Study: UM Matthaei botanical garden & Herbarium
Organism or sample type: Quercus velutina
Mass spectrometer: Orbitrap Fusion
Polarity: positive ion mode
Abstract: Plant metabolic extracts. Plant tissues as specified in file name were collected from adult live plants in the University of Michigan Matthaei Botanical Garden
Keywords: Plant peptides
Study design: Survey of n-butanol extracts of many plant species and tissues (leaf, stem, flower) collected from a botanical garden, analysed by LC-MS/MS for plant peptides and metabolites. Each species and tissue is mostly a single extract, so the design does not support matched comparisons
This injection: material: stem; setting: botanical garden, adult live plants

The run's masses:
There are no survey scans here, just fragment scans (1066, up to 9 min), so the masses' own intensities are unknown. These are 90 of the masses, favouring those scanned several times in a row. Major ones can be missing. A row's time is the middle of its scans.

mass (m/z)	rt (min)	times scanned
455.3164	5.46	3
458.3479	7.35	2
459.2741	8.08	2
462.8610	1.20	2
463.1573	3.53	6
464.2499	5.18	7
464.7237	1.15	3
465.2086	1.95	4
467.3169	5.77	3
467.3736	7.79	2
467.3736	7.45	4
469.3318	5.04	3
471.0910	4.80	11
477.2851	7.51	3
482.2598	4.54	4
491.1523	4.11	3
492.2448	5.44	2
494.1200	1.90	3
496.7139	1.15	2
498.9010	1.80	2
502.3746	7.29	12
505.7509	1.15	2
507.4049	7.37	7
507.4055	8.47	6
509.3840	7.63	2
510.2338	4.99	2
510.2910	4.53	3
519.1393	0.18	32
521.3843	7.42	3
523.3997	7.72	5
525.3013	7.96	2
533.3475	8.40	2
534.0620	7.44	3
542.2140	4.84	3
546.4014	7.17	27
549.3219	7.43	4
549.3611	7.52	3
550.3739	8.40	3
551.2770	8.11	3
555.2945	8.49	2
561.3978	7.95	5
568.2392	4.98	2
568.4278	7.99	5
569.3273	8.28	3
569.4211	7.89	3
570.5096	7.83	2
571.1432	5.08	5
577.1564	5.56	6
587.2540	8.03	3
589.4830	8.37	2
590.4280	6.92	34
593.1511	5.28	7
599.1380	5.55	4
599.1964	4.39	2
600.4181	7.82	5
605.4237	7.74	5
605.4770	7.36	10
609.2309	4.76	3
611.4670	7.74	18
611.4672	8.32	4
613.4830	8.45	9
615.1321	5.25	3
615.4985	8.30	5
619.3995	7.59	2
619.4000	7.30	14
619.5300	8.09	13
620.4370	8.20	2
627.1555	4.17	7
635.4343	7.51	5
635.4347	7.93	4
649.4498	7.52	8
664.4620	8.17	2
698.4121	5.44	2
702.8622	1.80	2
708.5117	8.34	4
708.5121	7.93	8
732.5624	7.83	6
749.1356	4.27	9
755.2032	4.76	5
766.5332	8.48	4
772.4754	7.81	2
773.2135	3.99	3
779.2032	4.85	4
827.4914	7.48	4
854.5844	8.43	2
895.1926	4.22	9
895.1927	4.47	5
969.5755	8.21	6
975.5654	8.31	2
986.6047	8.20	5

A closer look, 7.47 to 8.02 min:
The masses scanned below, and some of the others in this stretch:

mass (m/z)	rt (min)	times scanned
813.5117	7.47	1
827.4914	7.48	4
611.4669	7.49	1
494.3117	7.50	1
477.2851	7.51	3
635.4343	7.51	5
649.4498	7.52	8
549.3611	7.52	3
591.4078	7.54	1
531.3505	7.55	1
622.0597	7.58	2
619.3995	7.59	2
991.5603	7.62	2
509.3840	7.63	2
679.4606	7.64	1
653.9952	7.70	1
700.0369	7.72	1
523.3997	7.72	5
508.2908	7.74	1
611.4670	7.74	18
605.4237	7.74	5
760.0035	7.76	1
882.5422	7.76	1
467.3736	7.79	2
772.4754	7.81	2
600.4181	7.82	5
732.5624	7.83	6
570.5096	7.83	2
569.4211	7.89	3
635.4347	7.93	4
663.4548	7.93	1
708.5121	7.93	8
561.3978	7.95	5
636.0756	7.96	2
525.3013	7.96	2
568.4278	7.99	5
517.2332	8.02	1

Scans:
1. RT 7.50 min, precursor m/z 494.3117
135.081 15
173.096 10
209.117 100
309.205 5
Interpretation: Likely CCCCOCCOCC(O)COc1ccc(C(C)(C)c2ccc(OCC(O)CO)cc2)cc1 (C27H40O7, [M+NH4]+). Class: Benzene and substituted derivatives.
Peak assignments: 309.205 = C18H29O4+ loss of C9H15NO3; 209.117 = C12H17O3+ (piece *C(C)(C)c1ccc(OCC(O)CO)cc1); 173.096 = C12H13O+; 135.081 = C9H11O+
Chance of each structure for C27H40O7 [M+NH4]+: 0.78 CCCCOCCOCC(O)COc1ccc(C(C)(C)c2ccc(OCC(O)CO)cc2)cc1; 0.22 not listed

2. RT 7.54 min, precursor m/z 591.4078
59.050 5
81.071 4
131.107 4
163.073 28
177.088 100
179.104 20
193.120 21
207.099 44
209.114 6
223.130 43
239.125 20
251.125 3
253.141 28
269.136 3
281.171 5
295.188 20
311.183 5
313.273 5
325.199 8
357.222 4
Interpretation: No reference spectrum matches. Candidate ion formulas, none certain: C29H60NaO10+ 0.12.

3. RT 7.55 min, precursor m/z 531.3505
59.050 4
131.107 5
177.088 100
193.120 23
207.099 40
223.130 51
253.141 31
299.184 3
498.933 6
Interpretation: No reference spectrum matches. Candidate ion formulas, none certain: C26H52NaO9+ 0.33.

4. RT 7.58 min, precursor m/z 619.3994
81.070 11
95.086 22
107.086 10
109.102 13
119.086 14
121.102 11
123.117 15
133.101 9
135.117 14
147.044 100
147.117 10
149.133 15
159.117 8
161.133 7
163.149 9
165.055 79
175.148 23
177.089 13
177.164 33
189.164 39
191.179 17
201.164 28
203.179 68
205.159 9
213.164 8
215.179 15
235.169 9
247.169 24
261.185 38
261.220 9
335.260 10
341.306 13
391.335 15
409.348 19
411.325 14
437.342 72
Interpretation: [M+H]+ of C39H54O6; a weak lead is 3-O-cis-Coumaroylmaslinic acid, CC1(C)CCC2(C(=O)O)CCC3(C)C(=CCC4C5(C)CC(O)C(OC(=O)C=Cc6ccc(O)cc6)C(C)(C)C5CCC43C)C2C1 or something close to it. Class: Prenol lipids.
Peak assignments: 437.342 = C30H45O2+ loss of C9H10O4; 411.325 = C28H43O2+; 409.348 = C29H45O+; 391.335 = C29H43+; 341.306 = C21H41O3+; 335.260 = C21H35O3+; 261.185 = C17H25O2+; 247.169 = C16H23O2+; 235.169 = C15H23O2+; 215.179 = C16H23+; 213.164 = C16H21+; 205.159 = C14H21O+; 203.179 = C15H23+; 201.164 = C15H21+; 191.179 = C14H23+; 189.164 = C14H21+; 177.164 = C13H21+; 175.148 = C13H19+; 165.055 = C9H9O3+; 163.149 = C12H19+; 161.133 = C12H17+; 159.117 = C12H15+; 149.133 = C11H17+; 147.117 = C11H15+; 147.044 = C9H7O2+; 135.117 = C10H15+; 133.101 = C10H13+; 123.117 = C9H15+; 121.102 = C9H13+; 119.086 = C9H11+; 109.102 = C8H13+; 107.086 = C8H11+; 95.086 = C7H11+; 81.070 = C6H9+
Chance of each structure for C39H54O6 [M+H]+: 0.17 3-O-cis-Coumaroylmaslinic acid, CC1(C)CCC2(C(=O)O)CCC3(C)C(=CCC4C5(C)CC(O)C(OC(=O)C=Cc6ccc(O)cc6)C(C)(C)C5CCC43C)C2C1; 0.09 CC1CCC2(C(=O)O)CCC3(C)C(=CCC4C5(C)CC(O)C(OC(=O)C=Cc6ccc(O)cc6)C(C)(C)C5CCC43C)C2C1C; 0.74 not listed

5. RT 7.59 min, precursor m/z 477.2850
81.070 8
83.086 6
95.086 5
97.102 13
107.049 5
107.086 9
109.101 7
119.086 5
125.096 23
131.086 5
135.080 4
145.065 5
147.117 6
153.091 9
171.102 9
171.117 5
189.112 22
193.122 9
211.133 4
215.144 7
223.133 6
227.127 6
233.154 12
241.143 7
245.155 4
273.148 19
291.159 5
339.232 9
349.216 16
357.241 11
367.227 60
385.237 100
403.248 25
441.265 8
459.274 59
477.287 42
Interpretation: Ion formula C27H41O7+; adduct and structure open.
Peak assignments: 477.287 = C27H41O7+ precursor; 459.274 = C27H39O6+ loss of H2O; 441.265 = C27H37O5+ loss of 2 H2O; 403.248 = C24H35O5+ loss of C3H6O2; 385.237 = C24H33O4+ loss of C3H8O3; 367.227 = C24H31O3+; 357.241 = C23H33O3+ loss of C4H8O4; 349.216 = C24H29O2+; 339.232 = C23H31O2+ loss of C4H10O5; 291.159 = C17H23O4+ loss of C10H18O3; 273.148 = C17H21O3+; 241.143 = C13H21O4+; 233.154 = C15H21O2+; 227.127 = C12H19O4+; 223.133 = C13H19O3+; 215.144 = C15H19O+; 211.133 = C12H19O3+; 193.122 = C12H17O2+; 189.112 = C9H17O4+; 171.117 = C13H15+; 171.102 = C9H15O3+; 153.091 = C9H13O2+; 147.117 = C11H15+; 145.065 = C10H9O+; 135.080 = C9H11O+; 131.086 = C10H11+; 125.096 = C8H13O+; 119.086 = C9H11+; 109.101 = C8H13+; 107.086 = C8H11+; 107.049 = C7H7O+; 97.102 = C7H13+; 95.086 = C7H11+; 83.086 = C6H11+; 81.070 = C6H9+

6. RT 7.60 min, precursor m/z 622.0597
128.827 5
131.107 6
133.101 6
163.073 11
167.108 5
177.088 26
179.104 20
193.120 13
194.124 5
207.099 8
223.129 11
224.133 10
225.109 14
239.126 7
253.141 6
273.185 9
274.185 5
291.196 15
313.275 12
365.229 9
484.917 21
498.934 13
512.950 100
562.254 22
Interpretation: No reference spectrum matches. Formula: undetermined. By mass alone: 133.101 C10H13+, 131.107 C7H15O2+.

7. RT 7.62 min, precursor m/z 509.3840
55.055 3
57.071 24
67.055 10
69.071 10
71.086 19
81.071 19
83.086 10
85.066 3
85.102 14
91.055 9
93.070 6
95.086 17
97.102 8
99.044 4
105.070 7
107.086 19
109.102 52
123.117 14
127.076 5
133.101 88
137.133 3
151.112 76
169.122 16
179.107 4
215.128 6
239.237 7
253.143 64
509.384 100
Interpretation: Ion formula C30H53O6+; adduct and structure open.
Peak assignments: 509.384 = C30H53O6+ precursor; 253.143 = C14H21O4+; 239.237 = C16H31O+; 215.128 = C11H19O4+; 179.107 = C11H15O2+; 169.122 = C10H17O2+; 151.112 = C10H15O+; 133.101 = C10H13+; 127.076 = C7H11O2+; 123.117 = C9H15+; 109.102 = C8H13+; 107.086 = C8H11+; 105.070 = C8H9+; 99.044 = C5H7O2+; 97.102 = C7H13+; 95.086 = C7H11+; 93.070 = C7H9+; 91.055 = C7H7+; 85.102 = C6H13+; 83.086 = C6H11+; 81.071 = C6H9+; 71.086 = C5H11+; 69.071 = C5H9+; 67.055 = C5H7+; 57.071 = C4H9+

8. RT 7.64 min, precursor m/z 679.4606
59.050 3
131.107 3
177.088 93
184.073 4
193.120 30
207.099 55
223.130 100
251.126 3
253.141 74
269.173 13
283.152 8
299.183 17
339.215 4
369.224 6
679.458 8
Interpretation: [M+Na]+ of C33H68O12; best candidate, uncertain: PPG (11), CC(O)COC(C)COC(C)COC(C)COC(C)COC(C)COC(C)COC(C)COC(C)COC(C)COC(C)CO. Another ion of the same compound would help confirm this.
Peak assignments: 679.458 = C33H68NaO12+ precursor; 299.183 = C14H28NaO5+; 269.173 = C13H26NaO4+

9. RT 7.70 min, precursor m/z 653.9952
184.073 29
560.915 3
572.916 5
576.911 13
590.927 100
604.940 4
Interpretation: Reads as inorganic or metal-containing ion.

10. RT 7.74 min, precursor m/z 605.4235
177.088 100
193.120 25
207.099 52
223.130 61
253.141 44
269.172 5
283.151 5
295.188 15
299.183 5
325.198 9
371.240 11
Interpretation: [M+Na]+ of C30H62O10; probably Polidocanol, CCCCCCCCCCCCOCCOCCOCCOCCOCCOCCOCCOCCOCCO or a near isomer. Another ion of the same compound would help confirm this.
Peak assignments: 371.240 = C18H36NaO6+; 299.183 = C14H28NaO5+; 269.172 = C13H26NaO4+

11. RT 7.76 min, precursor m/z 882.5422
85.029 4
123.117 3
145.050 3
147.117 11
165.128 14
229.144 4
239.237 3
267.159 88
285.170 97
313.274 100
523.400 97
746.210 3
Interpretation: C43H80NO17+; most likely C43H76O17 as [M+NH4]+. No structure assigned.
Peak assignments: 523.400 = C31H55O6+; 313.274 = C19H37O3+; 285.170 = C15H25O5+; 267.159 = C15H23O4+; 229.144 = C12H21O4+; 165.128 = C11H17O+; 147.117 = C11H15+

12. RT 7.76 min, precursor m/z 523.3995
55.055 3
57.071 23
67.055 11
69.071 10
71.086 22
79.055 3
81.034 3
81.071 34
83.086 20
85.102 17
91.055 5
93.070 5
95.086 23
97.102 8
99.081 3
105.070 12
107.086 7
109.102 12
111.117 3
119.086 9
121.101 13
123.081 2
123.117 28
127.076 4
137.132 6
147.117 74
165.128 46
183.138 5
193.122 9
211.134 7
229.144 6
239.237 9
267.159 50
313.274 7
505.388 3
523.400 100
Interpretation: Best ion formula, uncertain: C31H55O6+. A better scan would help confirm this.
Peak assignments: 523.400 = C31H55O6+ precursor; 313.274 = C19H37O3+; 267.159 = C15H23O4+; 239.237 = C16H31O+; 229.144 = C12H21O4+; 211.134 = C12H19O3+; 193.122 = C12H17O2+; 183.138 = C11H19O2+; 165.128 = C11H17O+; 147.117 = C11H15+; 137.132 = C10H17+; 127.076 = C7H11O2+; 123.117 = C9H15+; 121.101 = C9H13+; 119.086 = C9H11+; 109.102 = C8H13+; 107.086 = C8H11+; 105.070 = C8H9+; 97.102 = C7H13+; 95.086 = C7H11+; 93.070 = C7H9+; 91.055 = C7H7+; 85.102 = C6H13+; 83.086 = C6H11+; 81.071 = C6H9+; 81.034 = C5H5O+; 71.086 = C5H11+; 69.071 = C5H9+; 67.055 = C5H7+; 57.071 = C4H9+; 55.055 = C4H7+

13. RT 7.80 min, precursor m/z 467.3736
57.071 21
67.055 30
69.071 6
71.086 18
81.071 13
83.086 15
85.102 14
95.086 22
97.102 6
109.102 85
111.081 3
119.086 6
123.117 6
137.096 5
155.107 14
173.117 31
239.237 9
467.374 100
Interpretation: Best ion formula, uncertain: C28H51O5+.
Peak assignments: 467.374 = C28H51O5+ precursor; 239.237 = C16H31O+; 173.117 = C9H17O3+; 155.107 = C9H15O2+; 137.096 = C9H13O+; 123.117 = C9H15+; 119.086 = C9H11+; 109.102 = C8H13+; 97.102 = C7H13+; 95.086 = C7H11+; 85.102 = C6H13+; 83.086 = C6H11+; 81.071 = C6H9+; 71.086 = C5H11+; 69.071 = C5H9+; 67.055 = C5H7+; 57.071 = C4H9+

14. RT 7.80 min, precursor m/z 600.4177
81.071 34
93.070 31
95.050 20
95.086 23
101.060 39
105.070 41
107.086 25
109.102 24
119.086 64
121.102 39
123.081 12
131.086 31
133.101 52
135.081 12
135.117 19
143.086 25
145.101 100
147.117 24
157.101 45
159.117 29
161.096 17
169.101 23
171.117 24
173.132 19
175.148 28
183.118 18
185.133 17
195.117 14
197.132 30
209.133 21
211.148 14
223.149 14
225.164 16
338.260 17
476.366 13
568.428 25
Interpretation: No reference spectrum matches. Candidate ion formulas, none certain: C36H59NO4P+ 0.23. By mass alone: 173.132 C13H17+, 171.117 C13H15+, 169.101 C13H13+, 159.117 C12H15+, 157.101 C12H13+, 147.117 C11H15+, 145.101 C11H13+, 143.086 C11H11+, 135.117 C10H15+, 135.081 C9H11O+, 133.101 C10H13+, 131.086 C10H11+, 123.081 C8H11O+, 121.102 C9H13+, 119.086 C9H11+, 109.102 C8H13+, 107.086 C8H11+, 105.070 C8H9+, 101.060 C5H9O2+, 95.086 C7H11+, 95.050 C6H7O+, 93.070 C7H9+, 81.071 C6H9+.

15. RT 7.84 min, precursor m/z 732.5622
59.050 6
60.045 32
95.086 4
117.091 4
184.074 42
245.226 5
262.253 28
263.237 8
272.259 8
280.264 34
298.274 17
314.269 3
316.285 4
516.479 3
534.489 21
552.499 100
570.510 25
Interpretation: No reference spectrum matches. Formula: undetermined. Losses from the precursor: C6H10O5 to 570.510, C6H12O6 to 552.499. By mass alone: 60.045 C2H6NO+, 59.050 C3H7O+.

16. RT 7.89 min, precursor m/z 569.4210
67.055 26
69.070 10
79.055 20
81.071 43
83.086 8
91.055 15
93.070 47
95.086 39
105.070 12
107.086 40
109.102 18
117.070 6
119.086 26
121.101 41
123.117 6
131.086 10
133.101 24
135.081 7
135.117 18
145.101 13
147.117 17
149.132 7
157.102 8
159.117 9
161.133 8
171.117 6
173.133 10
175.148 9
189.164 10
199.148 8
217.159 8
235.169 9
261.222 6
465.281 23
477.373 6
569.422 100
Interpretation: Ion formula C36H57O5+; adduct and structure open.
Peak assignments: 569.422 = C36H57O5+ precursor; 477.373 = C33H49O2+ loss of C3H8O3; 261.222 = C18H29O+; 235.169 = C15H23O2+; 217.159 = C15H21O+; 199.148 = C15H19+; 189.164 = C14H21+; 175.148 = C13H19+; 173.133 = C13H17+; 171.117 = C13H15+; 161.133 = C12H17+; 159.117 = C12H15+; 157.102 = C12H13+; 149.132 = C11H17+; 147.117 = C11H15+; 145.101 = C11H13+; 135.117 = C10H15+; 135.081 = C9H11O+; 133.101 = C10H13+; 131.086 = C10H11+; 123.117 = C9H15+; 121.101 = C9H13+; 119.086 = C9H11+; 117.070 = C9H9+; 109.102 = C8H13+; 107.086 = C8H11+; 105.070 = C8H9+; 95.086 = C7H11+; 93.070 = C7H9+; 91.055 = C7H7+; 83.086 = C6H11+; 81.071 = C6H9+; 79.055 = C6H7+; 69.070 = C5H9+; 67.055 = C5H7+

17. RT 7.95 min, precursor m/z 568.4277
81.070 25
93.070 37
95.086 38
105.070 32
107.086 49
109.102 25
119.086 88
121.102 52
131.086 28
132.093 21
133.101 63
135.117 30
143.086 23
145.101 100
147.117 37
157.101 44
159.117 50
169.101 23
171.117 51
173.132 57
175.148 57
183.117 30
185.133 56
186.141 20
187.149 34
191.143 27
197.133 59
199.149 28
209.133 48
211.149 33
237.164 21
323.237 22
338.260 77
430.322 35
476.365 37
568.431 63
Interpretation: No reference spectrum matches. Candidate ion formulas, none certain: C36H59NO2P+ 0.14. By mass alone: 173.132 C13H17+, 171.117 C13H15+, 169.101 C13H13+, 159.117 C12H15+, 157.101 C12H13+, 147.117 C11H15+, 145.101 C11H13+, 143.086 C11H11+, 135.117 C10H15+, 133.101 C10H13+, 131.086 C10H11+, 121.102 C9H13+, 119.086 C9H11+, 109.102 C8H13+, 107.086 C8H11+, 105.070 C8H9+, 95.086 C7H11+, 93.070 C7H9+, 81.070 C6H9+.

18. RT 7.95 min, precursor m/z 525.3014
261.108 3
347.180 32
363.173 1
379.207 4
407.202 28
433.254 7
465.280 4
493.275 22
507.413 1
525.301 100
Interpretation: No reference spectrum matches. Candidate ion formulas, none certain: C23H45N2O11+ 0.38; C35H41O4+ 0.13. Losses from the precursor: CH4O to 493.275, C2H4O2 to 465.280.

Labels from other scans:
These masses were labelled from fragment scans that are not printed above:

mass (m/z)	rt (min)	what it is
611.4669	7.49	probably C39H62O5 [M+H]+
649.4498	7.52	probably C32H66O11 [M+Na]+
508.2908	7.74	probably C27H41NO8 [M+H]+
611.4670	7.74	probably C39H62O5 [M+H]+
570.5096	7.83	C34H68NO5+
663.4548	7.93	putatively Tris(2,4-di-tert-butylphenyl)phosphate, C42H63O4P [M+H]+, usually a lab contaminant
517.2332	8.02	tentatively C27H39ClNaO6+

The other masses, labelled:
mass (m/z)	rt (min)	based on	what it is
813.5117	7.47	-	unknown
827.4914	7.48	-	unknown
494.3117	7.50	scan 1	likely CCCCOCCOCC(O)COc1ccc(C(C)(C)c2ccc(OCC(O)CO)cc2)cc1, C27H40O7 [M+NH4]+, usually a lab contaminant
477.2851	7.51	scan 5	C27H41O7+
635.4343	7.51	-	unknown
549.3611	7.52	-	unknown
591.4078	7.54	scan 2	unknown
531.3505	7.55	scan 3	unknown
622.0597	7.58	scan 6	unknown
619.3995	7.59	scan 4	tentatively 3-O-cis-Coumaroylmaslinic acid or an isomer, C39H54O6 [M+H]+
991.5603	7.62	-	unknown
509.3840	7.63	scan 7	C30H53O6+
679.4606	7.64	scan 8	tentatively PPG (11), C33H68O12 [M+Na]+, usually a lab contaminant
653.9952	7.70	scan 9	probably an inorganic or metal-containing ion
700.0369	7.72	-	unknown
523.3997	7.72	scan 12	tentatively C31H55O6+
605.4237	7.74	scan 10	likely Polidocanol or an isomer, C30H62O10 [M+Na]+, usually a lab contaminant
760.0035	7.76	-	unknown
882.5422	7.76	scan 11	probably C43H76O17 [M+NH4]+
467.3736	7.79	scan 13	tentatively C28H51O5+
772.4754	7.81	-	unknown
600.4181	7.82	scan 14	unknown
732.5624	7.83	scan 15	unknown
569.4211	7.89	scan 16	C36H57O5+
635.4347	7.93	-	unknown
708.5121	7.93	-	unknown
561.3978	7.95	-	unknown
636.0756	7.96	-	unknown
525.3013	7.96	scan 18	unknown
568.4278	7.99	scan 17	unknown